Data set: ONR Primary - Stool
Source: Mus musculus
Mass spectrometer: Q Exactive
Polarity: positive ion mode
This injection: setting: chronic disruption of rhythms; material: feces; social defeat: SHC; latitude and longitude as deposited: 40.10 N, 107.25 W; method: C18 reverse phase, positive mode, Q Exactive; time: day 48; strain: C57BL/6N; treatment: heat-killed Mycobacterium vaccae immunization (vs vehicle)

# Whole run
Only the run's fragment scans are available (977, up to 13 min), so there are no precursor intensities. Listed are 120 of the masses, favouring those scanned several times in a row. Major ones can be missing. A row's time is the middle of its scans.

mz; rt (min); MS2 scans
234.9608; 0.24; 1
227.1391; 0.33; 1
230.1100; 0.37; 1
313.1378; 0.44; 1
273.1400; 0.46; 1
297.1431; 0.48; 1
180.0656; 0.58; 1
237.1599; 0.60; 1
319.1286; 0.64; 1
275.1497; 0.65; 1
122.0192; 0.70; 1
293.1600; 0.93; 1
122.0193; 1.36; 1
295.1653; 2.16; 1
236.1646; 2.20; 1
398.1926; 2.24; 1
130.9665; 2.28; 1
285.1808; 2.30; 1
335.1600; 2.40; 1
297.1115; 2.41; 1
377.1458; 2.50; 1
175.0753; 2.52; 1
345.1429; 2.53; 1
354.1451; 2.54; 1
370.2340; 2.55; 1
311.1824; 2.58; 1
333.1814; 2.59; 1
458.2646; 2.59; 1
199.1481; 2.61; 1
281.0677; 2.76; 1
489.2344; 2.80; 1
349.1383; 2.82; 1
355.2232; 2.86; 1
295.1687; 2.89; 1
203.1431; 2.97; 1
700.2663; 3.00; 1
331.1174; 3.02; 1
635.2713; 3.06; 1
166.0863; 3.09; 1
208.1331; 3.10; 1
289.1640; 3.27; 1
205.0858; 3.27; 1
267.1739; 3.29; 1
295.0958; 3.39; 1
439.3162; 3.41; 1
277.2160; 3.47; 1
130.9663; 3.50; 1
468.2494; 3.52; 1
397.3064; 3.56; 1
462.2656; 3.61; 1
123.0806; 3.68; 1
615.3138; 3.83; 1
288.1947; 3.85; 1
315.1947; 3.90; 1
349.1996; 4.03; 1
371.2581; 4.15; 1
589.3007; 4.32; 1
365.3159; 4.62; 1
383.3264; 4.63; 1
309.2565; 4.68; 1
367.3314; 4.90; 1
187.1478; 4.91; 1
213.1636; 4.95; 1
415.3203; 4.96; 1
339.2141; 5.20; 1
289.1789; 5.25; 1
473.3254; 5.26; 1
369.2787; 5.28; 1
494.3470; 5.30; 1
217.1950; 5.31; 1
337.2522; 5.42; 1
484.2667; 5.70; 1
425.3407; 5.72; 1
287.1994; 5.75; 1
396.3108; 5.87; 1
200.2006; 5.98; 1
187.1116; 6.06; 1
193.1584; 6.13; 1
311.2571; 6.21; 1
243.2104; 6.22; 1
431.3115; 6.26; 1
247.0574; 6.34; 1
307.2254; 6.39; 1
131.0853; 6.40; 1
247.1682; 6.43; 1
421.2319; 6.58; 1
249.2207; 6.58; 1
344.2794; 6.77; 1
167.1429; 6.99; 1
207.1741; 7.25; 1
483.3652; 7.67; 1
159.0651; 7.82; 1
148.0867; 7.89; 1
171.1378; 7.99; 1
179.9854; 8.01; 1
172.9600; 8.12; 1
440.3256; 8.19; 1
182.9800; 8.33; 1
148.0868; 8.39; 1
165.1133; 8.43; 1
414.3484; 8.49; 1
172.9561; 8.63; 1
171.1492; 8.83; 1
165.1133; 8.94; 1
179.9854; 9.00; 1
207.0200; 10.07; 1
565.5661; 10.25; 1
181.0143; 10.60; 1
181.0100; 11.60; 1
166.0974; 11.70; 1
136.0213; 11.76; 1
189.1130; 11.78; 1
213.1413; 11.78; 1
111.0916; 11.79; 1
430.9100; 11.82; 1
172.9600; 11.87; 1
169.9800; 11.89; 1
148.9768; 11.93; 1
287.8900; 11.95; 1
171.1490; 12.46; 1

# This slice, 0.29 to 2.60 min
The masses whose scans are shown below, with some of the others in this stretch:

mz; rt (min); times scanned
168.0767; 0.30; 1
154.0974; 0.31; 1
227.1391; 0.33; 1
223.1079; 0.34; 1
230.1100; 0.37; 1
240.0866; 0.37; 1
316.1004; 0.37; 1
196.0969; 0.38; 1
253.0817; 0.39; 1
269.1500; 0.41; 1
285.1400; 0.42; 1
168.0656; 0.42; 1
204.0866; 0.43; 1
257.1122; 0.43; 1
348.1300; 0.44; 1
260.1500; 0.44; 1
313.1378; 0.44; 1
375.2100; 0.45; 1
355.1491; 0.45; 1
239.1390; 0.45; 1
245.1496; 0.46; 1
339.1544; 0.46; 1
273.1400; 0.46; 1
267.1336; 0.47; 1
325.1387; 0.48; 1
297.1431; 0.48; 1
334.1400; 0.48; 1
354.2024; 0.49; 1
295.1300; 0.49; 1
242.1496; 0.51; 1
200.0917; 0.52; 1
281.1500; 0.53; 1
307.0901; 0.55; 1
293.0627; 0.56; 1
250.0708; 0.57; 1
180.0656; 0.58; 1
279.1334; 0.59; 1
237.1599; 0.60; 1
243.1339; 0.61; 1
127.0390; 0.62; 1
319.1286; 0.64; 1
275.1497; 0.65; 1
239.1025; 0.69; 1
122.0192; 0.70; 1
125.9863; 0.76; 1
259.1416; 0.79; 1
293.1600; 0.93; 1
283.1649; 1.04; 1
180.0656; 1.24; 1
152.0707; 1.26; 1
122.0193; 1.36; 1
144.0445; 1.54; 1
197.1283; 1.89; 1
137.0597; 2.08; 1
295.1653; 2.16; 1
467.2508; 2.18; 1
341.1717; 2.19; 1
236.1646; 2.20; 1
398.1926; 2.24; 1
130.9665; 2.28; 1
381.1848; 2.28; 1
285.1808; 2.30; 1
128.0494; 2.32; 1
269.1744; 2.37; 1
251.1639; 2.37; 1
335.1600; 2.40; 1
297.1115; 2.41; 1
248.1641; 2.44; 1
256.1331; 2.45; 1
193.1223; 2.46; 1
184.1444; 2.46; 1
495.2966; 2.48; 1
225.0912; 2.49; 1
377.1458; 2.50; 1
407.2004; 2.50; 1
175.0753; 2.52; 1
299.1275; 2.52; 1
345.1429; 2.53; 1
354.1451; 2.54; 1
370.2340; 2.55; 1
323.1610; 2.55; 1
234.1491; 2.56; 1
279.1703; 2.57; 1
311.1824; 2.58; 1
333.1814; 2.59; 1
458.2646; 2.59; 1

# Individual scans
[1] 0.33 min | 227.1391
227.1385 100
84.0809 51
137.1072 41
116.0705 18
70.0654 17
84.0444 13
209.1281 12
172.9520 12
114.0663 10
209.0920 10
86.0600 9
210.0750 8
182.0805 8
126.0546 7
Ion formula probably C11H19N2O3+. (p = 0.77). Class: Carboxylic acids and derivatives.
Peak formulas, by exact mass:
m/z 227.1385 precursor
m/z 209.1281 C11H17N2O2+ (loss of H2O)
m/z 182.0805 C9H12NO3+ (loss of C2H7N)
m/z 137.1072 C8H13N2+ (loss of C3H6O3)
m/z 126.0546 C6H8NO2+
m/z 116.0705 C5H10NO2+
m/z 86.0600 C4H8NO+
m/z 84.0809 C5H10N+
m/z 84.0444 C4H6NO+
m/z 70.0654 C4H8N+

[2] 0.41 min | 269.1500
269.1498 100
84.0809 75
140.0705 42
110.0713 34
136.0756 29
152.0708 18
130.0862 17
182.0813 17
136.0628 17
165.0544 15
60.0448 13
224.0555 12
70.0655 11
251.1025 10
Fragments with one fitting formula: 152.0708 C8H10NO2+, 140.0705 C7H10NO2+, 136.0756 C8H10NO+, 130.0862 C6H12NO2+, 110.0713 C5H8N3+, 84.0809 C5H10N+, 70.0655 C4H8N+, 60.0448 C2H6NO+. Possible markers: 136.0756 (tyrosine immonium), 110.0713 (histidine immonium), 84.0809 (lysine or pipecolate immonium). No confident formula. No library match.

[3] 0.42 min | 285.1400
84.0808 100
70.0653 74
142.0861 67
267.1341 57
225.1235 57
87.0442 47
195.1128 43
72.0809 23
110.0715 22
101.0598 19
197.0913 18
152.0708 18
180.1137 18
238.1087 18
Fragments with one fitting formula: 152.0708 C8H10NO2+, 142.0861 C7H12NO2+, 110.0715 C5H8N3+, 84.0808 C5H10N+, 72.0809 C4H10N+, 70.0653 C4H8N+. Possible markers: 110.0715 (histidine immonium), 84.0808 (lysine or pipecolate immonium), 70.0653 (proline immonium). No confident formula. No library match.

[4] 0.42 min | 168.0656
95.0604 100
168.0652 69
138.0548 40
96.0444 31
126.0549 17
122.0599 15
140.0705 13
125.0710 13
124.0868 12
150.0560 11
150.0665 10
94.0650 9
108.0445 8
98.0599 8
Ion formula probably C8H10NO3+.

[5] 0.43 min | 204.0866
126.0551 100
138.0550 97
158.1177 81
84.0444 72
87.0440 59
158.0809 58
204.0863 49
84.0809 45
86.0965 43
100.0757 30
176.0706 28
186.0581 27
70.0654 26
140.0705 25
C8H14NO5+; most likely C8H13NO5 as [M+H]+. No structure assigned. (p = 0.82).
Peak formulas, by exact mass:
m/z 204.0863 precursor
m/z 158.0809 C7H12NO3+ (loss of CH2O2)
m/z 140.0705 C7H10NO2+ (loss of CH2O2 + H2O)
m/z 138.0550 C7H8NO2+
m/z 126.0551 C6H8NO2+ (loss of C2H6O3)
m/z 100.0757 C5H10NO+
m/z 87.0440 C4H7O2+
m/z 86.0965 C5H12N+
m/z 84.0809 C5H10N+
m/z 84.0444 C4H6NO+
m/z 70.0654 C4H8N+
Candidates for C8H13NO5 [M+H]+, with the chance of each:
7% N2-Acetyl-aminoadipate, CC(=O)NC(CCCC(=O)O)C(=O)O
5% 2-(propanoylamino)pentanedioic acid, CCC(=O)NC(CCC(=O)O)C(=O)O
88% something else

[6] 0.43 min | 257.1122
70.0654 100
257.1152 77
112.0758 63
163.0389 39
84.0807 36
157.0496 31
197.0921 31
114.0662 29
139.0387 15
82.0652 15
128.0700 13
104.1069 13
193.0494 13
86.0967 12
Precursor loses C2H4O2 to 197.0921, C5H7NO3 to 128.0700. Fragments with one fitting formula: 157.0496 C7H9O4+, 114.0662 C4H8N3O+, 112.0758 C6H10NO+, 104.1069 C5H14NO+, 86.0967 C5H12N+, 84.0807 C5H10N+, 82.0652 C5H8N+, 70.0654 C4H8N+. Possible markers: 84.0807 (lysine or pipecolate immonium), 70.0654 (proline immonium). Candidate ion formulas, none certain: C11H17N2O5+, score 0.31. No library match.

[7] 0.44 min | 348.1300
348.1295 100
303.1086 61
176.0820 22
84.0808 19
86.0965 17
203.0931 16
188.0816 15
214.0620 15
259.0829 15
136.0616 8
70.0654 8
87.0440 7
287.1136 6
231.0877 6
Precursor loses CH3NO to 303.1086. Fragments with one fitting formula: 136.0616 C5H6N5+, 87.0440 C4H7O2+, 86.0965 C5H12N+, 84.0808 C5H10N+, 70.0654 C4H8N+. Possible markers: 86.0965 (leucine or isoleucine immonium), 84.0808 (lysine or pipecolate immonium). Candidate ion formulas, none certain: C15H18N5O5+, score 0.43. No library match.

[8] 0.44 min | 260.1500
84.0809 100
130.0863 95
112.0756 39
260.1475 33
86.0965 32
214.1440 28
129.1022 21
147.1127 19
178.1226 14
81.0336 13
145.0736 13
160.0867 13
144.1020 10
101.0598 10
Ion formula probably C12H22NO5+. (p = 0.74).
Peak formulas, by exact mass:
m/z 260.1475 precursor
m/z 214.1440 C11H20NO3+ (loss of CH2O2)
m/z 178.1226 C11H16NO+
m/z 144.1020 C7H14NO2+
m/z 130.0863 C6H12NO2+
m/z 112.0756 C6H10NO+
m/z 101.0598 C5H9O2+
m/z 86.0965 C5H12N+
m/z 84.0809 C5H10N+
m/z 81.0336 C5H5O+

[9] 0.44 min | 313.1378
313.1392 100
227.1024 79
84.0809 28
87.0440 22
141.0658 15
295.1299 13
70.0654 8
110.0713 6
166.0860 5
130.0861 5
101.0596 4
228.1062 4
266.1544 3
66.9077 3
Ion formula probably C14H21N2O6+. (p = 0.64).
Peak formulas, by exact mass:
m/z 313.1392 precursor
m/z 295.1299 C14H19N2O5+ (loss of H2O)
m/z 227.1024 C10H15N2O4+ (loss of C4H6O2)
m/z 166.0860 C9H12NO2+
m/z 141.0658 C6H9N2O2+
m/z 130.0861 C6H12NO2+
m/z 101.0596 C5H9O2+
m/z 87.0440 C4H7O2+
m/z 84.0809 C5H10N+
m/z 70.0654 C4H8N+

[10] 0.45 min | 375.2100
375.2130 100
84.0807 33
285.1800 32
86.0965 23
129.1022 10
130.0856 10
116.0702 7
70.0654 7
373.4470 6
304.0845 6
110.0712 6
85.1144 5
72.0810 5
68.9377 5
Fragments with one fitting formula: 129.1022 C6H13N2O+, 116.0702 C5H10NO2+, 110.0712 C5H8N3+, 86.0965 C5H12N+, 84.0807 C5H10N+, 72.0810 C4H10N+, 70.0654 C4H8N+. Possible markers: 110.0712 (histidine immonium), 86.0965 (leucine or isoleucine immonium), 84.0807 (lysine or pipecolate immonium). No confident formula. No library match.

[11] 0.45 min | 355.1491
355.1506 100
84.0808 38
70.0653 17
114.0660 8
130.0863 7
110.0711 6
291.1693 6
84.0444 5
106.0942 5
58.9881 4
Fragments with one fitting formula: 130.0863 C6H12NO2+, 114.0660 C4H8N3O+, 110.0711 C5H8N3+, 84.0808 C5H10N+, 84.0444 C4H6NO+, 70.0653 C4H8N+. Possible markers: 110.0711 (histidine immonium), 84.0808 (lysine or pipecolate immonium), 70.0653 (proline immonium). No confident formula. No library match.

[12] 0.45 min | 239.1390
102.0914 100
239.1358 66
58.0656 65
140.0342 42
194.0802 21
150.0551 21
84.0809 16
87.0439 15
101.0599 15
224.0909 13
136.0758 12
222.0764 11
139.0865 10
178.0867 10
Precursor loses C2H7N to 194.0802. Fragments with one fitting formula: 140.0342 C6H6NO3+, 139.0865 C7H11N2O+, 136.0758 C8H10NO+, 102.0914 C5H12NO+, 101.0599 C5H9O2+, 87.0439 C4H7O2+, 84.0809 C5H10N+, 58.0656 C3H8N+. Possible markers: 84.0809 (lysine or pipecolate immonium). Candidate ion formulas, none certain: C12H19N2O3+, score 0.29. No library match.

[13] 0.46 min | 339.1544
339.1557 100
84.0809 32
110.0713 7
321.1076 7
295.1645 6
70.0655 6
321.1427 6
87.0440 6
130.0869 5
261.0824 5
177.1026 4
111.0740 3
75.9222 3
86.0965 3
Tentatively Nicotine glucuronide, CN1CCCC1c1ccc[n+](C2OC(C(=O)[O-])C(O)C(O)C2O)c1 (C16H22N2O6, [M+H]+). (p = 0.62).
Peak formulas, by exact mass:
m/z 339.1557 precursor
m/z 295.1645 C15H23N2O4+ (loss of CO2)
m/z 177.1026 C10H13N2O+
m/z 130.0869 C6H12NO2+
m/z 87.0440 C4H7O2+
m/z 86.0965 C5H12N+
m/z 84.0809 C5H10N+
m/z 70.0655 C4H8N+
Candidates for C16H22N2O6 [M+H]+, with the chance of each:
62% Nicotine glucuronide, CN1CCCC1c1ccc[n+](C2OC(C(=O)[O-])C(O)C(O)C2O)c1
38% something else

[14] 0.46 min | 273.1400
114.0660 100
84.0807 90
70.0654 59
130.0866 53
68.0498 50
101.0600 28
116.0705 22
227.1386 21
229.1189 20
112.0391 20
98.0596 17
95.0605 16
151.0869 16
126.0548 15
Fragments with one fitting formula: 151.0869 C8H11N2O+, 130.0866 C6H12NO2+, 116.0705 C5H10NO2+, 95.0605 C5H7N2+, 84.0807 C5H10N+, 70.0654 C4H8N+, 68.0498 C4H6N+. Possible markers: 84.0807 (lysine or pipecolate immonium), 70.0654 (proline immonium). No confident formula. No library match.

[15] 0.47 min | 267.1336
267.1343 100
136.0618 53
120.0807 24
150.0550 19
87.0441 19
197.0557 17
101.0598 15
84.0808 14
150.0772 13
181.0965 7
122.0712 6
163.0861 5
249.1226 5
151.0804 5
Ion formula probably C13H19N2O4+. (p = 0.61).
Peak formulas, by exact mass:
m/z 267.1343 precursor
m/z 249.1226 C13H17N2O3+ (loss of H2O)
m/z 197.0557 C8H9N2O4+ (loss of C5H10)
m/z 181.0965 C9H13N2O2+ (loss of C4H6O2)
m/z 163.0861 C9H11N2O+
m/z 150.0550 C8H8NO2+
m/z 120.0807 C8H10N+
m/z 101.0598 C5H9O2+
m/z 87.0441 C4H7O2+
m/z 84.0808 C5H10N+

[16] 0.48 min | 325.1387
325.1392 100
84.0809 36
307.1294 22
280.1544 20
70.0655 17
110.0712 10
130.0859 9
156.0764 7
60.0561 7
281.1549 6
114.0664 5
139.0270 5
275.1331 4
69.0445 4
Ion formula probably C15H21N2O6+. This scan alone may not settle the call. (p = 0.79).
Peak formulas, by exact mass:
m/z 325.1392 precursor
m/z 307.1294 C15H19N2O5+ (loss of H2O)
m/z 139.0270 C6H5NO3+•
m/z 130.0859 C6H12NO2+
m/z 84.0809 C5H10N+
m/z 70.0655 C4H8N+
m/z 69.0445 C3H5N2+

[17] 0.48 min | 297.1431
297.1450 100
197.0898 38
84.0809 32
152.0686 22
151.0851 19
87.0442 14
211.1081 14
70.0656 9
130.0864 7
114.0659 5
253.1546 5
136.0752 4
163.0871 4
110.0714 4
Ion formula probably C14H21N2O5+. This scan alone may not settle the call. (p = 0.78).
Peak formulas, by exact mass:
m/z 297.1450 precursor
m/z 253.1546 C13H21N2O3+ (loss of CO2)
m/z 211.1081 C10H15N2O3+ (loss of C4H6O2)
m/z 163.0871 C9H11N2O+
m/z 136.0752 C8H10NO+
m/z 130.0864 C6H12NO2+
m/z 87.0442 C4H7O2+
m/z 84.0809 C5H10N+
m/z 70.0656 C4H8N+

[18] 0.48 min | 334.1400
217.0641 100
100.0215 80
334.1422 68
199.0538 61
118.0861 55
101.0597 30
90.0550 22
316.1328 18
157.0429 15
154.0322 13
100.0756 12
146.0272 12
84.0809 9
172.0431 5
Fragments with one fitting formula: 118.0861 C5H12NO2+, 101.0597 C5H9O2+, 100.0756 C5H10NO+, 90.0550 C3H8NO2+, 84.0809 C5H10N+. No confident formula. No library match.

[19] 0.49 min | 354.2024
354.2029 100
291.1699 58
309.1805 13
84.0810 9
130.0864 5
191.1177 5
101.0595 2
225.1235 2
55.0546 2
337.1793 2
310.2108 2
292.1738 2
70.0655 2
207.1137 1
Ion formula probably C17H28N3O5+. (p = 0.64).
Peak formulas, by exact mass:
m/z 354.2029 precursor
m/z 309.1805 C16H25N2O4+ (loss of CH3NO)
m/z 291.1699 C16H23N2O3+ (loss of CH5NO2)
m/z 191.1177 C11H15N2O+
m/z 130.0864 C6H12NO2+
m/z 101.0595 C5H9O2+
m/z 84.0810 C5H10N+

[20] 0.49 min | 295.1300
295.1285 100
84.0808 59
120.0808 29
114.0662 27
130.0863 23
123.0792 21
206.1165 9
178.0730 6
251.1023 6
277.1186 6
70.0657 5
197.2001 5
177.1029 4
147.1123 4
C14H19N2O5+; most likely C14H18N2O5 as [M+H]+. No structure assigned. (p = 0.73).
Peak formulas, by exact mass:
m/z 295.1285 precursor
m/z 277.1186 C14H17N2O4+ (loss of H2O)
m/z 251.1023 C12H15N2O4+ (loss of C2H4O)
m/z 178.0730 C9H10N2O2+•
m/z 177.1029 C10H13N2O+
m/z 147.1123 C6H15N2O2+
m/z 130.0863 C6H12NO2+
m/z 120.0808 C8H10N+
m/z 84.0808 C5H10N+
m/z 70.0657 C4H8N+
Candidates for C14H18N2O5 [M+H]+, with the chance of each:
33% 2-[(5-amino-1-carboxypentyl)carbamoyl]benzoic acid, NCCCCC(NC(=O)c1ccccc1C(=O)O)C(=O)O
8% 2-[[(5S)-5-amino-5-carboxypentyl]carbamoyl]benzoic acid, NC(CCCCNC(=O)c1ccccc1C(=O)O)C(=O)O
59% something else

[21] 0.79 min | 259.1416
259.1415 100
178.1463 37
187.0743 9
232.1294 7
C13H20N2NaO2+; most likely C13H20N2O2 as [M+Na]+. No structure assigned. (p = 0.92). Class: Benzene and substituted derivatives. This ion alone may not settle the call.
Peak formulas, by exact mass:
m/z 259.1415 precursor
m/z 178.1463 C11H18N2+•

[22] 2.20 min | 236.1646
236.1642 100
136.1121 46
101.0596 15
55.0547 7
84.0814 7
The ion is C14H22NO2+. (p = 1.00).
Peak formulas, by exact mass:
m/z 236.1642 precursor
m/z 136.1121 C9H14N+
m/z 101.0596 C5H9O2+
m/z 84.0814 C5H10N+
m/z 55.0547 C4H7+

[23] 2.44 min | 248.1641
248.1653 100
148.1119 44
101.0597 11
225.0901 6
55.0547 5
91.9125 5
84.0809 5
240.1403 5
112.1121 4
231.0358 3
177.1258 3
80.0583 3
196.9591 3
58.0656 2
The ion is C15H22NO2+. (p = 0.99).
Peak formulas, by exact mass:
m/z 248.1653 precursor
m/z 148.1119 C10H14N+
m/z 112.1121 C7H14N+
m/z 101.0597 C5H9O2+
m/z 84.0809 C5H10N+
m/z 58.0656 C3H8N+
m/z 55.0547 C4H7+

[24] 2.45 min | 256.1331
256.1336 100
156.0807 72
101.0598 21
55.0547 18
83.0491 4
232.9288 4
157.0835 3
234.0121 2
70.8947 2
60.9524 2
C16H18NO2+; most likely C16H18NO2 as [M]+. No structure assigned. (p = 0.95). Class: Pyridines and derivatives.
Peak formulas, by exact mass:
m/z 256.1336 precursor
m/z 156.0807 C11H10N+
m/z 101.0598 C5H9O2+
m/z 83.0491 C5H7O+
m/z 55.0547 C4H7+
Candidates for C16H18NO2 [M]+, with the chance of each:
18% O=C(O)CCCC[n+]1ccc(-c2ccccc2)cc1 (in silico)
3% O=C(O)CCCC[n+]1cccc(-c2ccccc2)c1 (in silico)
79% something else

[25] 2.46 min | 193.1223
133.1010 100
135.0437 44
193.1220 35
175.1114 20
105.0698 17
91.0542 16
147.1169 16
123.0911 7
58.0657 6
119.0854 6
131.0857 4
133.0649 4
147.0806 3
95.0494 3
The ion is C12H17O2+. (p = 1.00).
Peak formulas, by exact mass:
m/z 193.1220 precursor
m/z 175.1114 C12H15O+ (loss of H2O)
m/z 147.1169 C11H15+ (loss of CH2O2)
m/z 135.0437 C8H7O2+ (loss of C4H10)
m/z 133.1010 C10H13+ (loss of C2H4O2)
m/z 119.0854 C9H11+ (loss of C3H6O2)
m/z 105.0698 C8H9+ (loss of C4H8O2)
m/z 91.0542 C7H7+

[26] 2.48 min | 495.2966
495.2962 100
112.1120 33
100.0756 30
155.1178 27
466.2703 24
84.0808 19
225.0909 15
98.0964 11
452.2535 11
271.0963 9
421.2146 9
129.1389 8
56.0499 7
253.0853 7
C28H39N4O4+; most likely C28H38N4O4 as [M+H]+. No structure assigned. (p = 0.96). Class: Macrolactams.
Peak formulas, by exact mass:
m/z 495.2962 precursor
m/z 466.2703 C27H36N3O4+ (loss of CH3N)
m/z 452.2535 C26H34N3O4+ (loss of C2H5N)
m/z 271.0963 C16H15O4+
m/z 253.0853 C16H13O3+
m/z 225.0909 C15H13O2+
m/z 155.1178 C8H15N2O+
m/z 129.1389 C7H17N2+
m/z 112.1120 C7H14N+
m/z 100.0756 C5H10NO+
m/z 98.0964 C6H12N+
m/z 84.0808 C5H10N+
m/z 56.0499 C3H6N+
Candidates for C28H38N4O4 [M+H]+, with the chance of each:
17% O=C1CC2NCCCNCCCCN(CCCN1)C(=O)CCc1ccc(O)c(c1)Oc1ccc2cc1 (in silico)
3% O=C1CC2NCCCNCCCCN(CCCN1)C(=O)C(Cc1ccc(O)cc1)c1cc2ccc1O (in silico)
80% something else

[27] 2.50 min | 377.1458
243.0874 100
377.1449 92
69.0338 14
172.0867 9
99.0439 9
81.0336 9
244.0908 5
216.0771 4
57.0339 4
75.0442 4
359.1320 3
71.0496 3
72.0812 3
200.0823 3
C17H20N4O6, seen as [M+H]+. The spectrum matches Riboflavin, Cc1cc2nc3c(O)nc(=O)nc-3n(CC(O)C(O)C(O)CO)c2cc1C (MSI level 2). (Pteridines and derivatives).
Peak formulas, by exact mass:
m/z 377.1449 precursor
m/z 243.0874 C12H11N4O2+
m/z 216.0771 C11H10N3O2+
m/z 200.0823 C11H10N3O+
m/z 172.0867 C10H10N3+
m/z 99.0439 C5H7O2+
m/z 81.0336 C5H5O+
m/z 75.0442 C3H7O2+
m/z 71.0496 C4H7O+
m/z 69.0338 C4H5O+
m/z 57.0339 C3H5O+

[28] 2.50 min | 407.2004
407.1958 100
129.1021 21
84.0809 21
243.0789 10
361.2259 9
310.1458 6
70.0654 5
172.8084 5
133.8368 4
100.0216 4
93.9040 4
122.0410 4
Fragments with one fitting formula: 129.1021 C6H13N2O+, 84.0809 C5H10N+, 70.0654 C4H8N+. Possible markers: 84.0809 (lysine or pipecolate immonium), 70.0654 (proline immonium). Candidate ion formulas, none certain: C21H31N2O4S+, score 0.11. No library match.

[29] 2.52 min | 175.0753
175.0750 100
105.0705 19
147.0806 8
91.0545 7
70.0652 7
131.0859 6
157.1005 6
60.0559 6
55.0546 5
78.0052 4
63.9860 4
Precursor loses CO to 147.0806, CO2 to 131.0859. Fragments with one fitting formula: 131.0859 C10H11+, 105.0705 C8H9+, 91.0545 C7H7+, 70.0652 C4H8N+, 55.0546 C4H7+. Possible markers: 91.0545 (benzyl or tropylium), 70.0652 (proline immonium). No confident formula. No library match.

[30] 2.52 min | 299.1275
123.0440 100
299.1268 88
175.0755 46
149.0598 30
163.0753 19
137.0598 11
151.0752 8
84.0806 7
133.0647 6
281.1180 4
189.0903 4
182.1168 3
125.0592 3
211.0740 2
The ion is C18H19O4+. (p = 1.00).
Peak formulas, by exact mass:
m/z 299.1268 precursor
m/z 175.0755 C11H11O2+
m/z 163.0753 C10H11O2+
m/z 151.0752 C9H11O2+
m/z 149.0598 C9H9O2+
m/z 137.0598 C8H9O2+
m/z 133.0647 C9H9O+
m/z 123.0440 C7H7O2+

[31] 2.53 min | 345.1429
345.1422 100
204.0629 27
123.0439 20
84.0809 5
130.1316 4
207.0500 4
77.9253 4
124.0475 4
Ion formula probably C16H22N2NaO5+. (p = 0.59).
Peak formulas, by exact mass:
m/z 345.1422 precursor
m/z 207.0500 C8H10NNaO4+•
m/z 204.0629 C9H11NNaO3+
m/z 123.0439 C7H7O2+
m/z 84.0809 C5H10N+

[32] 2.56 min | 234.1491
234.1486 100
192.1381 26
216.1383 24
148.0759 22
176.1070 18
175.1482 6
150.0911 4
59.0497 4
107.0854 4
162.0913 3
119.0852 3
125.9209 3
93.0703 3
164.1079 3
The ion is C14H20NO2+. (p = 0.99).
Peak formulas, by exact mass:
m/z 234.1486 precursor
m/z 216.1383 C14H18NO+ (loss of H2O)
m/z 192.1381 C12H18NO+ (loss of C2H2O)
m/z 176.1070 C11H14NO+ (loss of C3H6O)
m/z 175.1482 C13H19+ (loss of CHNO2)
m/z 164.1079 C10H14NO+ (loss of C4H6O)
m/z 162.0913 C10H12NO+ (loss of C4H8O)
m/z 150.0911 C9H12NO+ (loss of C5H8O)
m/z 148.0759 C9H10NO+ (loss of C5H10O)
m/z 119.0852 C9H11+
m/z 107.0854 C8H11+
m/z 93.0703 C7H9+
m/z 59.0497 C3H7O+

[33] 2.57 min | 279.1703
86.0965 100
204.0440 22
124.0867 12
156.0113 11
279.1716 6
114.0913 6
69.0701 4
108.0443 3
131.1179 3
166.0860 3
C15H23N2O3+; most likely C15H22N2O3 as [M+H]+. No structure assigned. (p = 0.99). Class: Carboxylic acids and derivatives.
Peak formulas, by exact mass:
m/z 279.1716 precursor
m/z 114.0913 C6H12NO+
m/z 86.0965 C5H12N+
m/z 69.0701 C5H9+
Candidates for C15H22N2O3 [M+H]+, with the chance of each:
16% H-Ile-Phe, CCC(C)C(N)C(=O)NC(Cc1ccccc1)C(=O)O
12% H-Leu-Phe-OH, CC(C)CC(N)C(=O)NC(Cc1ccccc1)C(=O)O
72% something else

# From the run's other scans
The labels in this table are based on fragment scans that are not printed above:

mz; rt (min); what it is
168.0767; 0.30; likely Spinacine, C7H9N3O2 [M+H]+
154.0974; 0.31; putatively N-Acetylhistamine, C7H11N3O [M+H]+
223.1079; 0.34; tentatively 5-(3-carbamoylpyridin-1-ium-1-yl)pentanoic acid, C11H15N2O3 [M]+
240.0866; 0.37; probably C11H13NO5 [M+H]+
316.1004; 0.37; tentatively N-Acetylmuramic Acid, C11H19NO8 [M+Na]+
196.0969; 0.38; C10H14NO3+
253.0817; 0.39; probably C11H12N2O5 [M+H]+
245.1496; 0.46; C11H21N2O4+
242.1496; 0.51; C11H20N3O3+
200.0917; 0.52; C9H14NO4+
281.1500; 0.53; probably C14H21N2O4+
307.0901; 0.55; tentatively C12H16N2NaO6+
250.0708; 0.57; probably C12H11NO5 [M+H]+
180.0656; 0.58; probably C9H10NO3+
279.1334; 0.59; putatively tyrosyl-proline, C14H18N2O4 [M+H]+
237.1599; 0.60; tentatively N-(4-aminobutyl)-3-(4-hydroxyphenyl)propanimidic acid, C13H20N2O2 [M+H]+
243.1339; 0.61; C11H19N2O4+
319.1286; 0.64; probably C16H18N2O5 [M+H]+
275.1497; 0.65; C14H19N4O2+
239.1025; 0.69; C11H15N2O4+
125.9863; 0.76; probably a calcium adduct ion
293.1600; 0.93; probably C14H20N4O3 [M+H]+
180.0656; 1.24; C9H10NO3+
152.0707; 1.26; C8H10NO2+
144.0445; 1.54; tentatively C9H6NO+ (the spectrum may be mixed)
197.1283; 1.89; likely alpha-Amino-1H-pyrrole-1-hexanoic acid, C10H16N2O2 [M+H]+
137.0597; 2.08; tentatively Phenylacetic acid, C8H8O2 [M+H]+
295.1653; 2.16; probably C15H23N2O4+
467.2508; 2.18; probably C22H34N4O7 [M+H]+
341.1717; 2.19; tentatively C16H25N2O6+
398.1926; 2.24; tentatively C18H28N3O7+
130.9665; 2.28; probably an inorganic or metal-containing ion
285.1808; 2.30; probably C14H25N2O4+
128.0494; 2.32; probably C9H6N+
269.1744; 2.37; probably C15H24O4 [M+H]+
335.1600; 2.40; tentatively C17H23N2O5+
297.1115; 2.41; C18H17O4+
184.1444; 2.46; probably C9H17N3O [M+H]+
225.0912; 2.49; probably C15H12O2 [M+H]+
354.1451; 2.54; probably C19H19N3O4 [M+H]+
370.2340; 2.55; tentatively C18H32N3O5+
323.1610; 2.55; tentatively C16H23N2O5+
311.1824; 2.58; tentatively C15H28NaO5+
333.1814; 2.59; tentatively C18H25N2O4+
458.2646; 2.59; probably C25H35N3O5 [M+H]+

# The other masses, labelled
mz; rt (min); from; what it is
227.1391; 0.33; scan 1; tentatively C11H19N2O3+
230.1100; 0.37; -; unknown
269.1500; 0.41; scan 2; unknown
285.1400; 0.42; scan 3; unknown
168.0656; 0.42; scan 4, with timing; probably [M+H-2H2O]+ of the molecule that gives 204.0866 (C8H13NO5)
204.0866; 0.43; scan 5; probably C8H13NO5 [M+H]+
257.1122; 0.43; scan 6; unknown
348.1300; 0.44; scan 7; unknown
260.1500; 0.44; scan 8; tentatively C12H22NO5+
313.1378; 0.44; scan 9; tentatively C14H21N2O6+
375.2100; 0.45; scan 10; unknown
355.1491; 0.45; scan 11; unknown
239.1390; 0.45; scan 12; unknown
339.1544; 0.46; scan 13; tentatively Nicotine glucuronide, C16H22N2O6 [M+H]+
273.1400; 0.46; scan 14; unknown
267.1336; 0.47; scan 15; tentatively C13H19N2O4+
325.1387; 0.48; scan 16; tentatively C15H21N2O6+
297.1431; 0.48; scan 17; tentatively C14H21N2O5+
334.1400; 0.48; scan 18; unknown
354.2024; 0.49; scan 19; tentatively C17H28N3O5+
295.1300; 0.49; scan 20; probably C14H18N2O5 [M+H]+
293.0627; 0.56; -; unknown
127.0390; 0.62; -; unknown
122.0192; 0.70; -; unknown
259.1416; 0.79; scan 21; probably C13H20N2O2 [M+Na]+
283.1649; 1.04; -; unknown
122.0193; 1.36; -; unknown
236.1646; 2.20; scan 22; C14H22NO2+
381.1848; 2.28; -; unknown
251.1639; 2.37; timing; probably [M+H-H2O]+ of the molecule that gives 269.1744 (C15H24O4)
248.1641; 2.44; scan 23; C15H22NO2+
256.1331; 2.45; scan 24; probably C16H18NO2 [M]+
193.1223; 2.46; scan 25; C12H17O2+
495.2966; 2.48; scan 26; probably C28H38N4O4 [M+H]+
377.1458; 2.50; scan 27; putatively Riboflavin, C17H20N4O6 [M+H]+
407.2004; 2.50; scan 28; unknown
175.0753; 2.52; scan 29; unknown
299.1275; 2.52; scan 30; C18H19O4+
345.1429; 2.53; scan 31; tentatively C16H22N2NaO5+
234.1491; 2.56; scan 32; C14H20NO2+
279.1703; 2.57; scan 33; probably C15H22N2O3 [M+H]+

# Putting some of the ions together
- At 0.43 min, 2 masses probably come from one molecule, C8H13NO5: 204.0866 [M+H]+ and 168.0656 [M+H-2H2O]+.
- At 2.37 min, 2 masses probably come from one molecule, C15H24O4: 269.1744 [M+H]+ and 251.1639 [M+H-H2O]+.